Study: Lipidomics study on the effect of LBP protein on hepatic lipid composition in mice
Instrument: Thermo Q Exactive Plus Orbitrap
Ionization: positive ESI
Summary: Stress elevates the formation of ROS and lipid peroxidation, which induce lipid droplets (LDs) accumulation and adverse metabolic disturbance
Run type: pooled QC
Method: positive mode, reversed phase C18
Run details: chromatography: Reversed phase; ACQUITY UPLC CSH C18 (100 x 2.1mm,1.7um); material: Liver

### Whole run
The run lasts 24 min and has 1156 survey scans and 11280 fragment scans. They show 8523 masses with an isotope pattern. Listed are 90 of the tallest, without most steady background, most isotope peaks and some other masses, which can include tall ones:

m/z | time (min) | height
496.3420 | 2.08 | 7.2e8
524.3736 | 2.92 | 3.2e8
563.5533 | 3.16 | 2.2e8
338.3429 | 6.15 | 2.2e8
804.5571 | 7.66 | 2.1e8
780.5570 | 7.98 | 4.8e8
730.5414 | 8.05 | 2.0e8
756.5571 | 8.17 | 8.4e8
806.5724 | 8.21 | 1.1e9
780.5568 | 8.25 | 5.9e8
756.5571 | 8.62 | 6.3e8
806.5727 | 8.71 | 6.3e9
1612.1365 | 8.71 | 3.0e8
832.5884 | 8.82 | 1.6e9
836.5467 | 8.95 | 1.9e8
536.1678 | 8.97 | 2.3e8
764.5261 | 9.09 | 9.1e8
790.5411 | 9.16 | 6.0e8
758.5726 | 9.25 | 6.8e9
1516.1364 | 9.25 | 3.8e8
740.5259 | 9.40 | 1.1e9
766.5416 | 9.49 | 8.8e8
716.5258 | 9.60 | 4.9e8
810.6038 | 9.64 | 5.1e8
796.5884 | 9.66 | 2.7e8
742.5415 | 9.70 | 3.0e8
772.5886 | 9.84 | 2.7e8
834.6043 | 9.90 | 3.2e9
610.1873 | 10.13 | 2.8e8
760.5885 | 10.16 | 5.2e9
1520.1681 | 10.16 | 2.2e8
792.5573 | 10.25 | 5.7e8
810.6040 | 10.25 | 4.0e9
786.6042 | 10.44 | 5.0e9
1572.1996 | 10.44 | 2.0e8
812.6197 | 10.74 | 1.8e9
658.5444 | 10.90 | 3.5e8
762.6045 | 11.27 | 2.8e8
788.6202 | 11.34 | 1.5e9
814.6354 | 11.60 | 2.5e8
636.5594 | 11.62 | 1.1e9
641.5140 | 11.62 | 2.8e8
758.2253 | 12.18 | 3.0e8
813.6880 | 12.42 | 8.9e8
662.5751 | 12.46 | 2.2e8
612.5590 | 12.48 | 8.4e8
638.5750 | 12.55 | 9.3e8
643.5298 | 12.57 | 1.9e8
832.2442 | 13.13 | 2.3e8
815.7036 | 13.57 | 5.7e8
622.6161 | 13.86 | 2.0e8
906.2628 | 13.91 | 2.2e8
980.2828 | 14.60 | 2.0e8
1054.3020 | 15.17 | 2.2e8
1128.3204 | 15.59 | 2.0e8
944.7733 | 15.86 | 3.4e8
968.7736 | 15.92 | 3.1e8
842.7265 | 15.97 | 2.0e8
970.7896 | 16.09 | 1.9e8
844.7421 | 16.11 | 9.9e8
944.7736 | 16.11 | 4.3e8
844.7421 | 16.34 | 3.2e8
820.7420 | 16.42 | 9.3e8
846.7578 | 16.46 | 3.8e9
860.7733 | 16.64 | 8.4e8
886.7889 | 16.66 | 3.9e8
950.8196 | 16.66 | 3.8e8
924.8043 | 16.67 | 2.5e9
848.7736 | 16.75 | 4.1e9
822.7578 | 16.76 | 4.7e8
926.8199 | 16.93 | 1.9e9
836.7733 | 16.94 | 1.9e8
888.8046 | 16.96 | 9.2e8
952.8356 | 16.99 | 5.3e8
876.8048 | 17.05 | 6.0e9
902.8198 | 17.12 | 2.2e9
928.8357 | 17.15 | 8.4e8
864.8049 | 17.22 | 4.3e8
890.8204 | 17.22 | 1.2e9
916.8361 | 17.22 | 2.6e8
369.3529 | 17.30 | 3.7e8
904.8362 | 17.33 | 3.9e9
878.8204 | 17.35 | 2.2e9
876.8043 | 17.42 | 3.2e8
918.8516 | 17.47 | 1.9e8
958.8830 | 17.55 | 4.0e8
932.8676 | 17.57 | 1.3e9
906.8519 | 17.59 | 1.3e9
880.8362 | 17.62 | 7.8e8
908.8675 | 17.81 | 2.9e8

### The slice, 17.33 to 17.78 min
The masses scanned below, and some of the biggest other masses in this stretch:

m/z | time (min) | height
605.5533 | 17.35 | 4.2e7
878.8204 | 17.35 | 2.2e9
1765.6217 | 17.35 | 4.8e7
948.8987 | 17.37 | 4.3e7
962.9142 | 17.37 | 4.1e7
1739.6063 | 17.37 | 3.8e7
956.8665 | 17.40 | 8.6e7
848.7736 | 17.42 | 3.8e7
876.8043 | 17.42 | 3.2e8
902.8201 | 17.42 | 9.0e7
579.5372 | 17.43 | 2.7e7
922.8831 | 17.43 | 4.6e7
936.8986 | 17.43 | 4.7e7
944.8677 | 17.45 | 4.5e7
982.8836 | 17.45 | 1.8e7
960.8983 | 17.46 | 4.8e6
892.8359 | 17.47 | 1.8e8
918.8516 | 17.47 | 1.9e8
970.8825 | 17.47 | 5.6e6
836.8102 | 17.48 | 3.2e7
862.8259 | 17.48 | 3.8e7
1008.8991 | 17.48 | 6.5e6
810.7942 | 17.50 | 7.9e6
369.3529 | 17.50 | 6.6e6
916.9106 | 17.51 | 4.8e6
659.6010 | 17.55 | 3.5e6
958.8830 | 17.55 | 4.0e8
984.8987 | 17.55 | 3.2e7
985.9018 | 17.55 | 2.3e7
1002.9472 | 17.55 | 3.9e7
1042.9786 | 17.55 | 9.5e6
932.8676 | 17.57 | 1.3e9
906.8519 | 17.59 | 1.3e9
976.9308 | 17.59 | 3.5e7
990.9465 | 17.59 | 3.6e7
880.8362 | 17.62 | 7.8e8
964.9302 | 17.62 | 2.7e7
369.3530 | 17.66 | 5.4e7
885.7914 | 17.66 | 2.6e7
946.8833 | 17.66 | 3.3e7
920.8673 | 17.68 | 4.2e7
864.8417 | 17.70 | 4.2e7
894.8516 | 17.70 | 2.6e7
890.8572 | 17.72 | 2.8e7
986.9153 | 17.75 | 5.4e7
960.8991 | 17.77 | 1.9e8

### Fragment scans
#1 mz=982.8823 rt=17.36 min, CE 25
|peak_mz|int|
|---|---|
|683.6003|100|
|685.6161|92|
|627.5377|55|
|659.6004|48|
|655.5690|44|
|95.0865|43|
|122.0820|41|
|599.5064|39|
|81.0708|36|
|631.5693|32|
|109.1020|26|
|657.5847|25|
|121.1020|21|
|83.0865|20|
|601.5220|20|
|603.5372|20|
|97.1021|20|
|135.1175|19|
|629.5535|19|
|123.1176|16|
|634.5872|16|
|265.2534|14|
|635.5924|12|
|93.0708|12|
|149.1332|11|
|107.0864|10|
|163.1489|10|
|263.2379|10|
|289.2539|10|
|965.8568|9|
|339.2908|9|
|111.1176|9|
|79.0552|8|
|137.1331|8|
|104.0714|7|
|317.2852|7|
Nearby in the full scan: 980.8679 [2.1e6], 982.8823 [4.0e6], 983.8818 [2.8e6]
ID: Ion formula C63H116NO6+; adduct and structure open. (p = 0.93). Class: Glycerolipids.
Assigned peaks: 685.6161 C45H81O4+; 683.6003 C45H79O4+; 659.6004 C43H79O4+; 657.5847 C43H77O4+; 655.5690 C43H75O4+; 631.5693 C41H75O4+; 629.5535 C41H73O4+; 627.5377 C41H71O4+; 603.5372 C39H71O4+; 601.5220 C39H69O4+; 599.5064 C39H67O4+; 339.2908 C21H39O3+; 317.2852 C22H37O+; 289.2539 C20H33O+; 163.1489 C12H19+; 149.1332 C11H17+; 137.1331 C10H17+; 135.1175 C10H15+; 123.1176 C9H15+; 111.1176 C8H15+; 109.1020 C8H13+; 107.0864 C8H11+; 97.1021 C7H13+; 95.0865 C7H11+; 93.0708 C7H9+; 83.0865 C6H11+; 81.0708 C6H9+; 79.0552 C6H7+

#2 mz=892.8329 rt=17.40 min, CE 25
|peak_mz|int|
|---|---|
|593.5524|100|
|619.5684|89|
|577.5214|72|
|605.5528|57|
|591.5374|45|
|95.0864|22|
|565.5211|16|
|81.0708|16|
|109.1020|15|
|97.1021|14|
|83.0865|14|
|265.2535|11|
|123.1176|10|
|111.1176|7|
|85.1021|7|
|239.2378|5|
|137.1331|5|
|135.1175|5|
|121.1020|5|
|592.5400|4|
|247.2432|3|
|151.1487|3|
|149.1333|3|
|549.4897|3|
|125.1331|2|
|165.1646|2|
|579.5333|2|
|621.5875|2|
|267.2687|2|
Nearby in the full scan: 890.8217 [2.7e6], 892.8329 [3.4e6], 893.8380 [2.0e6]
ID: Level 3: TG 53:1 | C56H106O6 | [M+NH4]+. Sum composition; the individual chains are not resolved.
Assigned peaks: 605.5528 C39H73O4+; 591.5374 C38H71O4+; 137.1331 C10H17+; 135.1175 C10H15+; 123.1176 C9H15+; 111.1176 C8H15+; 109.1020 C8H13+; 97.1021 C7H13+; 95.0864 C7H11+; 85.1021 C6H13+; 83.0865 C6H11+; 81.0708 C6H9+

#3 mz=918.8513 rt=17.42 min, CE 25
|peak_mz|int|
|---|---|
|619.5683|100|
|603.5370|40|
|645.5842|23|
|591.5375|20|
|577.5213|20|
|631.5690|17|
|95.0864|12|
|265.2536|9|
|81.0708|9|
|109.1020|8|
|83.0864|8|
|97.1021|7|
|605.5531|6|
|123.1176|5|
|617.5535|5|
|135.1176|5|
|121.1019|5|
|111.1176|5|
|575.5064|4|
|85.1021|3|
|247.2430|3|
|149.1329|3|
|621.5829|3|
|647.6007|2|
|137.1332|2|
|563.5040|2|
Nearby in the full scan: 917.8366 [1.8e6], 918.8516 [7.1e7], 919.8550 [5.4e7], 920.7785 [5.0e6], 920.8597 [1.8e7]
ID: Level 3: TG 55:2 | C58H108O6 | [M+NH4]+. Sum composition; the individual chains are not resolved.
Assigned peaks: 631.5690 C41H75O4+; 617.5535 C40H73O4+; 605.5531 C39H73O4+; 591.5375 C38H71O4+; 135.1176 C10H15+; 123.1176 C9H15+; 111.1176 C8H15+; 109.1020 C8H13+; 97.1021 C7H13+; 95.0864 C7H11+; 83.0864 C6H11+; 81.0708 C6H9+

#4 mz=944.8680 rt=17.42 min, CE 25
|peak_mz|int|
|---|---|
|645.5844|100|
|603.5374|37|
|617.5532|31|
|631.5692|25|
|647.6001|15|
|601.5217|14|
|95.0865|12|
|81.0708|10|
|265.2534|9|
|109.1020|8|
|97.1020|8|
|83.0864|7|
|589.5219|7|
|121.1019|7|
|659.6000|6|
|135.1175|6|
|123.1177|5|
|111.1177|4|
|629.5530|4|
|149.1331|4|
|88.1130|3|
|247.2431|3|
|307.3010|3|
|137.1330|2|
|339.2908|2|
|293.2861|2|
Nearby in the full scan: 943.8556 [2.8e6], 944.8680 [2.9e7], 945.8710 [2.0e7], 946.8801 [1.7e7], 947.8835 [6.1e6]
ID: C60H114NO6+; most likely C60H110O6 as [M+NH4]+. No structure assigned. (p = 0.99). Class: Glycerolipids.
Assigned peaks: 659.6000 C43H79O4+; 647.6001 C42H79O4+; 645.5844 C42H77O4+; 631.5692 C41H75O4+; 617.5532 C40H73O4+; 603.5374 C39H71O4+; 601.5217 C39H69O4+; 589.5219 C38H69O4+; 135.1175 C10H15+; 123.1177 C9H15+; 109.1020 C8H13+; 97.1020 C7H13+; 95.0865 C7H11+; 83.0864 C6H11+; 81.0708 C6H9+

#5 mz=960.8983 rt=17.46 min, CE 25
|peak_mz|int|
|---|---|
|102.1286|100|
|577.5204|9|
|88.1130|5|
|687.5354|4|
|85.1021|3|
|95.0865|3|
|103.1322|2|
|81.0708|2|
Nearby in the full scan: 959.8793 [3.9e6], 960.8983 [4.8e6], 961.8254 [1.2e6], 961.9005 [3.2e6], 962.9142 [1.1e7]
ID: Best ion formula, uncertain: C61H118NO6+. (p = 0.59)

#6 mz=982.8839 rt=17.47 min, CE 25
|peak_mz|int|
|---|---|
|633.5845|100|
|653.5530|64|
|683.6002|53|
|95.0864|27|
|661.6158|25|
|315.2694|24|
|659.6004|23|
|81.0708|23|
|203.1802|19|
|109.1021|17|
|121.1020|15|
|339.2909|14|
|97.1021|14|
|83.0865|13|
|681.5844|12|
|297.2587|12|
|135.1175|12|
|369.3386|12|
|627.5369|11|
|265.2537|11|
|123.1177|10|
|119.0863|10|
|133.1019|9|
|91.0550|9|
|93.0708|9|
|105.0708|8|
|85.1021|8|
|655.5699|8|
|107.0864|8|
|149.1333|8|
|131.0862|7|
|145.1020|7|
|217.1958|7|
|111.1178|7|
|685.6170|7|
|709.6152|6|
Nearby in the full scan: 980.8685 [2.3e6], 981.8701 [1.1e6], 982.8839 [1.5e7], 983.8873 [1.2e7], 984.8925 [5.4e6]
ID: [M+NH4]+ of TG 60:5, C63H112O6 (rule-based lipid annotation).
Assigned peaks: 685.6170 C45H81O4+; 683.6002 C45H79O4+; 681.5844 C45H77O4+; 661.6158 C43H81O4+; 659.6004 C43H79O4+; 655.5699 C43H75O4+; 653.5530 C43H73O4+; 633.5845 C41H77O4+; 369.3386 C23H45O3+; 339.2909 C21H39O3+; 265.2537 C18H33O+; 203.1802 C15H23+; 149.1333 C11H17+; 145.1020 C11H13+; 135.1175 C10H15+; 133.1019 C10H13+; 131.0862 C10H11+; 123.1177 C9H15+; 119.0863 C9H11+; 111.1178 C8H15+; 109.1021 C8H13+; 107.0864 C8H11+; 105.0708 C8H9+; 97.1021 C7H13+; 95.0864 C7H11+; 93.0708 C7H9+; 91.0550 C7H7+; 85.1021 C6H13+; 83.0865 C6H11+; 81.0708 C6H9+

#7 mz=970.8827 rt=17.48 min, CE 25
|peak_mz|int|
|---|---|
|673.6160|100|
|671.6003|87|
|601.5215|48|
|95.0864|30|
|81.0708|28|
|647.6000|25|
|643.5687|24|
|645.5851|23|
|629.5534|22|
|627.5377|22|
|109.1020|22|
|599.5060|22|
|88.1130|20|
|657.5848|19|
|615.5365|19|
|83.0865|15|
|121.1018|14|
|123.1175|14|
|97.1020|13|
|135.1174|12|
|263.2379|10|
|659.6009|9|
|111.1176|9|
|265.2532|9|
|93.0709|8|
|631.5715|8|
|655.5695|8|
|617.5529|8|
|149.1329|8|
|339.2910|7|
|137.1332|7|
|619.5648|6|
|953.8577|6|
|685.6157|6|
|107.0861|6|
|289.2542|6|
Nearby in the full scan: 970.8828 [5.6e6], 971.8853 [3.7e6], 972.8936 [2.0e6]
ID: Ion formula C62H116NO6+; adduct and structure open. (p = 0.92). Class: Glycerolipids.
Assigned peaks: 953.8577 C62H113O6+ (NH3 lost); 673.6160 C44H81O4+; 671.6003 C44H79O4+; 659.6009 C43H79O4+; 657.5848 C43H77O4+; 655.5695 C43H75O4+; 647.6000 C42H79O4+; 645.5851 C42H77O4+; 643.5687 C42H75O4+; 631.5715 C41H75O4+; 629.5534 C41H73O4+; 627.5377 C41H71O4+; 617.5529 C40H73O4+; 601.5215 C39H69O4+; 599.5060 C39H67O4+; 339.2910 C21H39O3+; 289.2542 C20H33O+; 149.1329 C11H17+; 137.1332 C10H17+; 135.1174 C10H15+; 123.1175 C9H15+; 111.1176 C8H15+; 109.1020 C8H13+; 107.0861 C8H11+; 97.1020 C7H13+; 95.0864 C7H11+; 93.0709 C7H9+; 83.0865 C6H11+; 81.0708 C6H9+

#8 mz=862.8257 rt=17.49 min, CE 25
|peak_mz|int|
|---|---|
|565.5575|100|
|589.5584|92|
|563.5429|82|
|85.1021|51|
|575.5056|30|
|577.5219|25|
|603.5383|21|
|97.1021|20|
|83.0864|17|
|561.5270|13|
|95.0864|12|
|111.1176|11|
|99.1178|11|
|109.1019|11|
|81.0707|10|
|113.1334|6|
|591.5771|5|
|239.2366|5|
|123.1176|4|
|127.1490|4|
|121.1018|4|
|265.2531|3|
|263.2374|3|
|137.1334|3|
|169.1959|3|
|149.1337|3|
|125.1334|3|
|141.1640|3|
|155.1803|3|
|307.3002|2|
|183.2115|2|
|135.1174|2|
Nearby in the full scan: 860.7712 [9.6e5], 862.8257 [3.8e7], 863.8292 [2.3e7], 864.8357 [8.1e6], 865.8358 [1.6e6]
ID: Ion formula C55H108NO5+; adduct and structure open. (p = 1.00). Class: Glycerolipids.
Assigned peaks: 591.5771 C39H75O3+; 589.5584 C39H73O3+; 577.5219 C37H69O4+; 563.5429 C37H71O3+; 561.5270 C37H69O3+; 123.1176 C9H15+; 113.1334 C8H17+; 111.1176 C8H15+; 109.1019 C8H13+; 99.1178 C7H15+; 97.1021 C7H13+; 95.0864 C7H11+; 85.1021 C6H13+; 83.0864 C6H11+; 81.0707 C6H9+

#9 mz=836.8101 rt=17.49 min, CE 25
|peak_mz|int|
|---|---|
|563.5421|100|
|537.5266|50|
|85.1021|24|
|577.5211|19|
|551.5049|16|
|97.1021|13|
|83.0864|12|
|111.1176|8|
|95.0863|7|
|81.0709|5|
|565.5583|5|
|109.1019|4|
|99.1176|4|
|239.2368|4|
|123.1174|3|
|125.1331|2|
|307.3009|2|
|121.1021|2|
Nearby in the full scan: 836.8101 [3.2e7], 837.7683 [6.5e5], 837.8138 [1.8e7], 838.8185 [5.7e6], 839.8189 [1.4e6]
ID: C53H106NO5+; most likely C53H102O5 as [M+NH4]+. No structure assigned. (p = 0.99). Class: Glycerolipids.
Assigned peaks: 565.5583 C37H73O3+; 563.5421 C37H71O3+; 537.5266 C35H69O3+; 111.1176 C8H15+; 97.1021 C7H13+; 95.0863 C7H11+; 85.1021 C6H13+; 83.0864 C6H11+; 81.0709 C6H9+

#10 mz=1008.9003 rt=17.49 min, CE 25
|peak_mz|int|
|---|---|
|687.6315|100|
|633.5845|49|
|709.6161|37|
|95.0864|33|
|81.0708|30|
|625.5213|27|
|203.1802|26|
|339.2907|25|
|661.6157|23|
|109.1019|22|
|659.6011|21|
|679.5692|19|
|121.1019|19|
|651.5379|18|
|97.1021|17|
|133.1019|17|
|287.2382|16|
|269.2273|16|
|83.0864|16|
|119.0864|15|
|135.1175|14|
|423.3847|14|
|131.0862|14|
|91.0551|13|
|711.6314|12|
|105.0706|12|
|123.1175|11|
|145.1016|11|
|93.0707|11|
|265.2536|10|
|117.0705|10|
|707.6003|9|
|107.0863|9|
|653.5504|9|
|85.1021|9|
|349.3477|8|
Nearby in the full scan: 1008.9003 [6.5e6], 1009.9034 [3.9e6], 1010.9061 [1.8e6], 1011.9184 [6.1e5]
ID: Level 3: TG 62:6 | C65H114O6 | [M+NH4]+. Only the total of carbons and double bonds is known.
Assigned peaks: 709.6161 C47H81O4+; 707.6003 C47H79O4+; 687.6315 C45H83O4+; 679.5692 C45H75O4+; 661.6157 C43H81O4+; 659.6011 C43H79O4+; 651.5379 C43H71O4+; 633.5845 C41H77O4+; 287.2382 C20H31O+; 203.1802 C15H23+; 145.1016 C11H13+; 135.1175 C10H15+; 133.1019 C10H13+; 131.0862 C10H11+; 123.1175 C9H15+; 119.0864 C9H11+; 117.0705 C9H9+; 109.1019 C8H13+; 107.0863 C8H11+; 105.0706 C8H9+; 97.1021 C7H13+; 95.0864 C7H11+; 93.0707 C7H9+; 91.0551 C7H7+; 85.1021 C6H13+; 83.0864 C6H11+; 81.0708 C6H9+

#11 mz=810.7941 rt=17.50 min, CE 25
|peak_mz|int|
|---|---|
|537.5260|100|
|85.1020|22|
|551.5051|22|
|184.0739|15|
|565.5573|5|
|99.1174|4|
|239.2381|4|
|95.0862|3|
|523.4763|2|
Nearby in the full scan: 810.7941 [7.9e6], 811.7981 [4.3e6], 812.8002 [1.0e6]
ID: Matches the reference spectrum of TG O-48:0: C51H100O5, ion [M+NH4]+. Sum composition; the individual chains are not resolved.
Assigned peaks: 239.2381 C16H31O+; 99.1174 C7H15+; 95.0862 C7H11+; 85.1020 C6H13+

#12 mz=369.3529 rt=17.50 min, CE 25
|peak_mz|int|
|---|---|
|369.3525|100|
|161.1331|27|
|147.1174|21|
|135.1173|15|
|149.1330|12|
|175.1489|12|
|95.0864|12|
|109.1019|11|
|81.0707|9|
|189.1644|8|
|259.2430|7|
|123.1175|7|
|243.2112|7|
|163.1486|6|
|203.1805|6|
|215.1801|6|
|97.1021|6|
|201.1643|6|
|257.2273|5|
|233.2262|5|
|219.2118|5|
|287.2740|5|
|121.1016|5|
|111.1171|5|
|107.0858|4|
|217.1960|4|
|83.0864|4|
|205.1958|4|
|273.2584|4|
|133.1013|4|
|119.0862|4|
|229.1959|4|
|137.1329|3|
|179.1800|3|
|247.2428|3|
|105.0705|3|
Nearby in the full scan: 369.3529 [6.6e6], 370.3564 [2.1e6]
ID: Tentatively Cholesterol, CC(C)CCCC(C)C1CCC2C3CC=C4CC(O)CCC4(C)C3CCC12C or a related isomer (C27H46O, [M+H-H2O]+). (p = 0.61). Class: Steroids and steroid derivatives.
Assigned peaks: 369.3525 precursor; 219.2118 C16H27+; 217.1960 C16H25+; 205.1958 C15H25+; 203.1805 C15H23+; 189.1644 C14H21+; 179.1800 C13H23+; 175.1489 C13H19+; 163.1486 C12H19+; 161.1331 C12H17+; 149.1330 C11H17+; 147.1174 C11H15+; 137.1329 C10H17+; 135.1173 C10H15+; 133.1013 C10H13+; 123.1175 C9H15+; 119.0862 C9H11+; 111.1171 C8H15+; 109.1019 C8H13+; 107.0858 C8H11+; 105.0705 C8H9+; 97.1021 C7H13+; 95.0864 C7H11+; 83.0864 C6H11+; 81.0707 C6H9+
Structure candidates for C27H46O [M+H-H2O]+, most likely first: 43% Cholesterol, CC(C)CCCC(C)C1CCC2C3CC=C4CC(O)CCC4(C)C3CCC12C; 57% something else

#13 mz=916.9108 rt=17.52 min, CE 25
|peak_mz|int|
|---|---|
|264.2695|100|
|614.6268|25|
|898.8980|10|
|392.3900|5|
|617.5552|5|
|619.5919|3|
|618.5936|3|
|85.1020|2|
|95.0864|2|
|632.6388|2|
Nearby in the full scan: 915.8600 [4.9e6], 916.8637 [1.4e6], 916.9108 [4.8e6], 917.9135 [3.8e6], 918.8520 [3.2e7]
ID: Best ion formula, uncertain: C60H118NO4+. A better scan would help confirm this.

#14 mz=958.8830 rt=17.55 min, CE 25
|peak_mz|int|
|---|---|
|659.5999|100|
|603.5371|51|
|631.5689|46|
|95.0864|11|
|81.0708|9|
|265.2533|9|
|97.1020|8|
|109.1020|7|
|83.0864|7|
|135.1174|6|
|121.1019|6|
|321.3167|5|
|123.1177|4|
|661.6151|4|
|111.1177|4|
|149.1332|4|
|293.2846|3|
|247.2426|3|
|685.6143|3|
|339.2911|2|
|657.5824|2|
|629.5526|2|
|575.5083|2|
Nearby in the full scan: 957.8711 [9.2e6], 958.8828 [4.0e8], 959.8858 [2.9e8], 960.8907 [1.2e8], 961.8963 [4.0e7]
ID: Lipid: TG 58:3 (C61H112O6, [M+NH4]+). Only the total of carbons and double bonds is known.
Assigned peaks: 631.5689 C41H75O4+; 321.3167 C22H41O+; 135.1174 C10H15+; 123.1177 C9H15+; 109.1020 C8H13+; 97.1020 C7H13+; 95.0864 C7H11+; 83.0864 C6H11+; 81.0708 C6H9+

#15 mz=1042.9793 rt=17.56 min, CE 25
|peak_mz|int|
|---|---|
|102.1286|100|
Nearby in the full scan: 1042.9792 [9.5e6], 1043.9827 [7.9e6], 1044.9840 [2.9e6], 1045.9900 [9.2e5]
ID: Ion formula C67H128NO6+; adduct and structure open. (p = 0.90) Class: Glycerolipids.

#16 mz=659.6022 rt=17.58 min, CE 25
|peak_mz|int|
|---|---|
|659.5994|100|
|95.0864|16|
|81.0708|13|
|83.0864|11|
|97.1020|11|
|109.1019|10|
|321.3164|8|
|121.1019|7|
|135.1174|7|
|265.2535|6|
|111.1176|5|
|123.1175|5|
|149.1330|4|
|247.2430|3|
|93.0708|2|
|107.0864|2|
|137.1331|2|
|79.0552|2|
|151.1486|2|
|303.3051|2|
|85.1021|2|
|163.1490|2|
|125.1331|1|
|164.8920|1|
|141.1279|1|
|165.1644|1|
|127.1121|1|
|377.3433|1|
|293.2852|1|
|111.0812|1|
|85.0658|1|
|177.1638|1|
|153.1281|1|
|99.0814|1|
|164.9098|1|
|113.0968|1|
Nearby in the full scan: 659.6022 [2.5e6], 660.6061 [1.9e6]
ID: Best ion formula, uncertain: C43H79O4+.
Assigned peaks: 659.5994 precursor; 377.3433 C25H45O2+; 293.2852 C20H37O+; 165.1644 C12H21+; 163.1490 C12H19+; 153.1281 C10H17O+; 151.1486 C11H19+; 149.1330 C11H17+; 141.1279 C9H17O+; 137.1331 C10H17+; 135.1174 C10H15+; 127.1121 C8H15O+; 125.1331 C9H17+; 123.1175 C9H15+; 111.1176 C8H15+; 111.0812 C7H11O+; 109.1019 C8H13+; 107.0864 C8H11+; 97.1020 C7H13+; 95.0864 C7H11+; 93.0708 C7H9+; 85.1021 C6H13+; 85.0658 C5H9O+; 83.0864 C6H11+; 81.0708 C6H9+; 79.0552 C6H7+

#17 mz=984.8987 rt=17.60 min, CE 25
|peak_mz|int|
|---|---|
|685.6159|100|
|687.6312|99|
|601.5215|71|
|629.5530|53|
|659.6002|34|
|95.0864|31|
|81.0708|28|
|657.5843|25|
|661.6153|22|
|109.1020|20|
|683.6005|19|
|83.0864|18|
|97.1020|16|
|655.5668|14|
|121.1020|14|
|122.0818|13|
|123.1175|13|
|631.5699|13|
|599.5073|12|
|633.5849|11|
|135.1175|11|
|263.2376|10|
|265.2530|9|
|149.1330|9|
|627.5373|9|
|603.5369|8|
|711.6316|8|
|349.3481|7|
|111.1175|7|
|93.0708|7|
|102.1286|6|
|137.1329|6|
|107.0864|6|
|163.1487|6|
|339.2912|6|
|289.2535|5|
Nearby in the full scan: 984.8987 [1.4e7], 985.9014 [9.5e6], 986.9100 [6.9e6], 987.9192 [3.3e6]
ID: triacylglycerol; TG 60:4; C63H114O6; [M+NH4]+.
Assigned peaks: 711.6316 C47H83O4+; 685.6159 C45H81O4+; 683.6005 C45H79O4+; 659.6002 C43H79O4+; 633.5849 C41H77O4+; 631.5699 C41H75O4+; 629.5530 C41H73O4+; 627.5373 C41H71O4+; 601.5215 C39H69O4+; 599.5073 C39H67O4+; 349.3481 C24H45O+; 339.2912 C21H39O3+; 163.1487 C12H19+; 149.1330 C11H17+; 137.1329 C10H17+; 135.1175 C10H15+; 123.1175 C9H15+; 122.0818 C4H12NO3+; 111.1175 C8H15+; 109.1020 C8H13+; 107.0864 C8H11+; 102.1286 C6H16N+; 97.1020 C7H13+; 95.0864 C7H11+; 93.0708 C7H9+; 83.0864 C6H11+; 81.0708 C6H9+

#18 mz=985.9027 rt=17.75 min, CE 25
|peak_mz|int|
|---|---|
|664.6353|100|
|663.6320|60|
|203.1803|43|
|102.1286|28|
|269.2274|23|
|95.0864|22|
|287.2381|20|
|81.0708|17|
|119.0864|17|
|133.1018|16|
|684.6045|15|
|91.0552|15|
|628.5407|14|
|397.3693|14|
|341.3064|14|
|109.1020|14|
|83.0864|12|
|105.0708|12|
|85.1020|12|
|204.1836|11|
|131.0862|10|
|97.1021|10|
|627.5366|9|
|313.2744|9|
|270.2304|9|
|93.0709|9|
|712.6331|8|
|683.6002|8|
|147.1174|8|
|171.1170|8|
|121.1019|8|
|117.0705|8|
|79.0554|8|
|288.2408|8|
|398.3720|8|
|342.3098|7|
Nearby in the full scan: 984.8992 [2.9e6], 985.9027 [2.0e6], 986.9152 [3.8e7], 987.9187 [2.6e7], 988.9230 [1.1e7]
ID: Ion formula C63H118NO6+; adduct and structure open. (p = 0.96) Class: Glycerolipids. The selected precursor is its M+1 isotope peak.

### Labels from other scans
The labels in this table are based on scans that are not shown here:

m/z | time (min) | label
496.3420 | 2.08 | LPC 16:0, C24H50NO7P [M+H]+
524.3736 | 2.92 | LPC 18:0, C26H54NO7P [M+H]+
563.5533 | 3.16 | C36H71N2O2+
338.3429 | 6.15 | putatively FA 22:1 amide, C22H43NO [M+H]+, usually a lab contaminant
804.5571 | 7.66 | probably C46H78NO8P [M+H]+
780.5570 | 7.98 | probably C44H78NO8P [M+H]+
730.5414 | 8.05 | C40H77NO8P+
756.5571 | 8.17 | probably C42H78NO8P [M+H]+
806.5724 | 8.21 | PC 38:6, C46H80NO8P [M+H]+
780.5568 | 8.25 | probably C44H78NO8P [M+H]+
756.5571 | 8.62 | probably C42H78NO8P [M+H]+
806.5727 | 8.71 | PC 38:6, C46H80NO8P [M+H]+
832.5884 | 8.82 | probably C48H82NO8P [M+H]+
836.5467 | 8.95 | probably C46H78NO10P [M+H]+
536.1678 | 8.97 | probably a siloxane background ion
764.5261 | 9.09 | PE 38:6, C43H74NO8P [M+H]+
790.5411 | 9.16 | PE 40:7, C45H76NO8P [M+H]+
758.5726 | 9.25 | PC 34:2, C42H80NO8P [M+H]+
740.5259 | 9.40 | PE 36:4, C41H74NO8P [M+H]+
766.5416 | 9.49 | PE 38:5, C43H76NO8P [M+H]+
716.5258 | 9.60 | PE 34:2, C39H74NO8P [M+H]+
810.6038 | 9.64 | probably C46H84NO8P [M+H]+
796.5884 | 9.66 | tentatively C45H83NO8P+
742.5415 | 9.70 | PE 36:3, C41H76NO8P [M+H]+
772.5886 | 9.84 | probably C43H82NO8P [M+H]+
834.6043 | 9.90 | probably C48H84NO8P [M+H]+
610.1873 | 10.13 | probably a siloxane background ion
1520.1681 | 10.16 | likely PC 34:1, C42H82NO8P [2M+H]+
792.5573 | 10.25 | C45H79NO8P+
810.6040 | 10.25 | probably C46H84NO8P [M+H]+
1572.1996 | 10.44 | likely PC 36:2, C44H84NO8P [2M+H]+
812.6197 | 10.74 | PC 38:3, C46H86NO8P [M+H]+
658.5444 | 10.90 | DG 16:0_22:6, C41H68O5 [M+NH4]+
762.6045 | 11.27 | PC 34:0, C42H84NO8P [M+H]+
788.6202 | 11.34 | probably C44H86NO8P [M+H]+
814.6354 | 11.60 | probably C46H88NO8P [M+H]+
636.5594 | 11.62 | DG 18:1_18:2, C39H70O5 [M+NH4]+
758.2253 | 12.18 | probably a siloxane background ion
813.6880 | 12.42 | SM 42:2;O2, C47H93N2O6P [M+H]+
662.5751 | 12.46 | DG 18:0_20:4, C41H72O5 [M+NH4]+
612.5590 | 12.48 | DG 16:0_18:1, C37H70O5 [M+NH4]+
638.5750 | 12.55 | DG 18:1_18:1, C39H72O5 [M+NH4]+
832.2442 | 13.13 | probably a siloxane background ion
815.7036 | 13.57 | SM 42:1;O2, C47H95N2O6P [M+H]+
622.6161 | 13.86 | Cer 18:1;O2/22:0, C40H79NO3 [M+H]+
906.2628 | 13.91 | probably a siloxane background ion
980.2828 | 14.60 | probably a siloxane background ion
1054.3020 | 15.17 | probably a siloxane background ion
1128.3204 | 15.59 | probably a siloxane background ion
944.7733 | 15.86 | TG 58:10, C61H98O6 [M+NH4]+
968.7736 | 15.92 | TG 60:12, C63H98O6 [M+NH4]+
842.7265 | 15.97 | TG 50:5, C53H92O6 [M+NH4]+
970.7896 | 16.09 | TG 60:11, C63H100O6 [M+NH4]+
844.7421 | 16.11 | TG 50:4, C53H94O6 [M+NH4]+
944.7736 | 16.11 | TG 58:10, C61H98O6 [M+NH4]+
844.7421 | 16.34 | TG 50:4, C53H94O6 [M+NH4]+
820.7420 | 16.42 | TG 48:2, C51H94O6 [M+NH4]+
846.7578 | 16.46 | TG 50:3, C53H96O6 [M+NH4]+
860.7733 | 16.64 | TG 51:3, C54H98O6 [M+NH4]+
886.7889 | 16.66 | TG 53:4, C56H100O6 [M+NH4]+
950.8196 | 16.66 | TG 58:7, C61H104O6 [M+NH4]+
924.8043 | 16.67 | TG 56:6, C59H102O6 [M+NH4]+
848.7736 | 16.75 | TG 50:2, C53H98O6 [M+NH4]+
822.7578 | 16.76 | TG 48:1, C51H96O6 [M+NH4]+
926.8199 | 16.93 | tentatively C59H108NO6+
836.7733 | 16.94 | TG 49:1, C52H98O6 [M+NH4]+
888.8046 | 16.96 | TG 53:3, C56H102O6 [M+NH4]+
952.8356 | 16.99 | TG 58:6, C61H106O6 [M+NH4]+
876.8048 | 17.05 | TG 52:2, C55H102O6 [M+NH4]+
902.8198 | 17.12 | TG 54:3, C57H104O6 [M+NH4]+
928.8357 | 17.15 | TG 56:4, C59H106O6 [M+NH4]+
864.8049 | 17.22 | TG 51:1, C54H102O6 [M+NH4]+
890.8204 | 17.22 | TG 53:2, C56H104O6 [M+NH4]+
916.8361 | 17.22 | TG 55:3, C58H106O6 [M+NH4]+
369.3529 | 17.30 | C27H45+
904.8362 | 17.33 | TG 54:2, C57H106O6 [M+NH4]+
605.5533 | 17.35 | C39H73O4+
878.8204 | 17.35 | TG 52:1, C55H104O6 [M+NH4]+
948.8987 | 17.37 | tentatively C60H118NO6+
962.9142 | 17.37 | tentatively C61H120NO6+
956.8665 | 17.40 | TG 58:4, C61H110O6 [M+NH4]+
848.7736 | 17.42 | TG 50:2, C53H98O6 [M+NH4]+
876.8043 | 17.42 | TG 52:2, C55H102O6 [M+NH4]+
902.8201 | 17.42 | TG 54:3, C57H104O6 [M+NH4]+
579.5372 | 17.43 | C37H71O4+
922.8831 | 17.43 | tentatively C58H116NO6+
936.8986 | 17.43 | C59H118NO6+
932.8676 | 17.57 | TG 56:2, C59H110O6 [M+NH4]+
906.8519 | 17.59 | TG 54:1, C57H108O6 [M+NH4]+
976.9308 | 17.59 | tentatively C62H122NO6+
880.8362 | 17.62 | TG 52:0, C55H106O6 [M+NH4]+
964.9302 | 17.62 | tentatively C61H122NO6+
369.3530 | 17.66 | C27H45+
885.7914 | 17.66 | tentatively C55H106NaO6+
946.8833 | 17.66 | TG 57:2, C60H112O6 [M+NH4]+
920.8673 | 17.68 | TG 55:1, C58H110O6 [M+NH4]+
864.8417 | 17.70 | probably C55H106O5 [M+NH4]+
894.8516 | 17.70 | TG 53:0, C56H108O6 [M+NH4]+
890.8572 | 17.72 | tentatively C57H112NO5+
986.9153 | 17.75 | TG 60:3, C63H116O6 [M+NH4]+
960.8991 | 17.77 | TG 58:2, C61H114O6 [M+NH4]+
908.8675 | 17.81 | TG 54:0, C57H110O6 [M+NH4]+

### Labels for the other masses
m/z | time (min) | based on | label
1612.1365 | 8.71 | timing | probably [2M+H]+ of the molecule that gives 806.5727 (PC 38:6)
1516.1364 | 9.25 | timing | probably [2M+H]+ of the molecule that gives 758.5726 (PC 34:2)
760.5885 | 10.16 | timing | probably [M+H]+ of the molecule that gives 1520.1681 (likely PC 34:1)
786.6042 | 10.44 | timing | probably [M+H]+ of the molecule that gives 1572.1996 (likely PC 36:2)
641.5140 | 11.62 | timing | probably [M+Na]+ of the molecule that gives 636.5594 (DG 18:1_18:2)
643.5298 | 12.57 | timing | probably [M+Na]+ of the molecule that gives 638.5750 (DG 18:1_18:1)
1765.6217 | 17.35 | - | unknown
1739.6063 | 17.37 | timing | probably [2M+NH4]+ of the molecule that gives 878.8204 (TG 52:1)
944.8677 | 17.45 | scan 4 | probably C60H110O6 [M+NH4]+
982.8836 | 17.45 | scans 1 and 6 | TG 60:5, C63H112O6 [M+NH4]+
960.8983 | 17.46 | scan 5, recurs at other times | tentatively C61H118NO6+ (perhaps background, or a peak's tail)
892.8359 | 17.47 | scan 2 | TG 53:1, C56H106O6 [M+NH4]+
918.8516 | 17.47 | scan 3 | TG 55:2, C58H108O6 [M+NH4]+
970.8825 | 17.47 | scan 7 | C62H116NO6+
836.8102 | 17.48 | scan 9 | probably C53H102O5 [M+NH4]+
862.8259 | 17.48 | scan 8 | C55H108NO5+
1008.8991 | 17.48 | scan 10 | TG 62:6, C65H114O6 [M+NH4]+
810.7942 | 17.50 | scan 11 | putatively TG O-48:0, C51H100O5 [M+NH4]+
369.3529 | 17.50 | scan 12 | tentatively Cholesterol or an isomer, C27H46O [M+H-H2O]+
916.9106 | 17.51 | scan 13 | tentatively C60H118NO4+
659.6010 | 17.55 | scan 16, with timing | C43H79O4+, probably an in-source fragment of the molecule that gives 984.8987 (TG 60:4)
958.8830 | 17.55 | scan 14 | TG 58:3, C61H112O6 [M+NH4]+
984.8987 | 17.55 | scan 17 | TG 60:4, C63H114O6 [M+NH4]+
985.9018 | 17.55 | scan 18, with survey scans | probably an isotope peak of 984.8987
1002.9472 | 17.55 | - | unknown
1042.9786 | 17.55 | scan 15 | C67H128NO6+
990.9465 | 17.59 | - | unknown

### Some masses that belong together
- At 8.71 min, 2 masses probably come from one molecule, PC 38:6 (C46H80NO8P): 806.5727 [M+H]+ and 1612.1365 [2M+H]+.
- At 9.25 min, 2 masses probably come from one molecule, PC 34:2 (C42H80NO8P): 758.5726 [M+H]+ and 1516.1364 [2M+H]+.
- At 10.16 min, 2 masses probably come from one molecule, likely PC 34:1 (C42H82NO8P): 1520.1681 [2M+H]+ and 760.5885 [M+H]+.
- At 10.44 min, 2 masses probably come from one molecule, likely PC 36:2 (C44H84NO8P): 1572.1996 [2M+H]+ and 786.6042 [M+H]+.
- At 11.62 min, 2 masses probably come from one molecule, DG 18:1_18:2 (C39H70O5): 636.5594 [M+NH4]+ and 641.5140 [M+Na]+.
- At 12.55 min, 2 masses probably come from one molecule, DG 18:1_18:1 (C39H72O5): 638.5750 [M+NH4]+ and 643.5298 [M+Na]+.
- At 17.35 min, 2 masses probably come from one molecule, TG 52:1 (C55H104O6): 878.8204 [M+NH4]+ and 1739.6063 [2M+NH4]+.
- At 17.55 min, 2 masses probably come from one molecule, TG 60:4 (C63H114O6): 984.8987 [M+NH4]+ and 659.6010 fragment.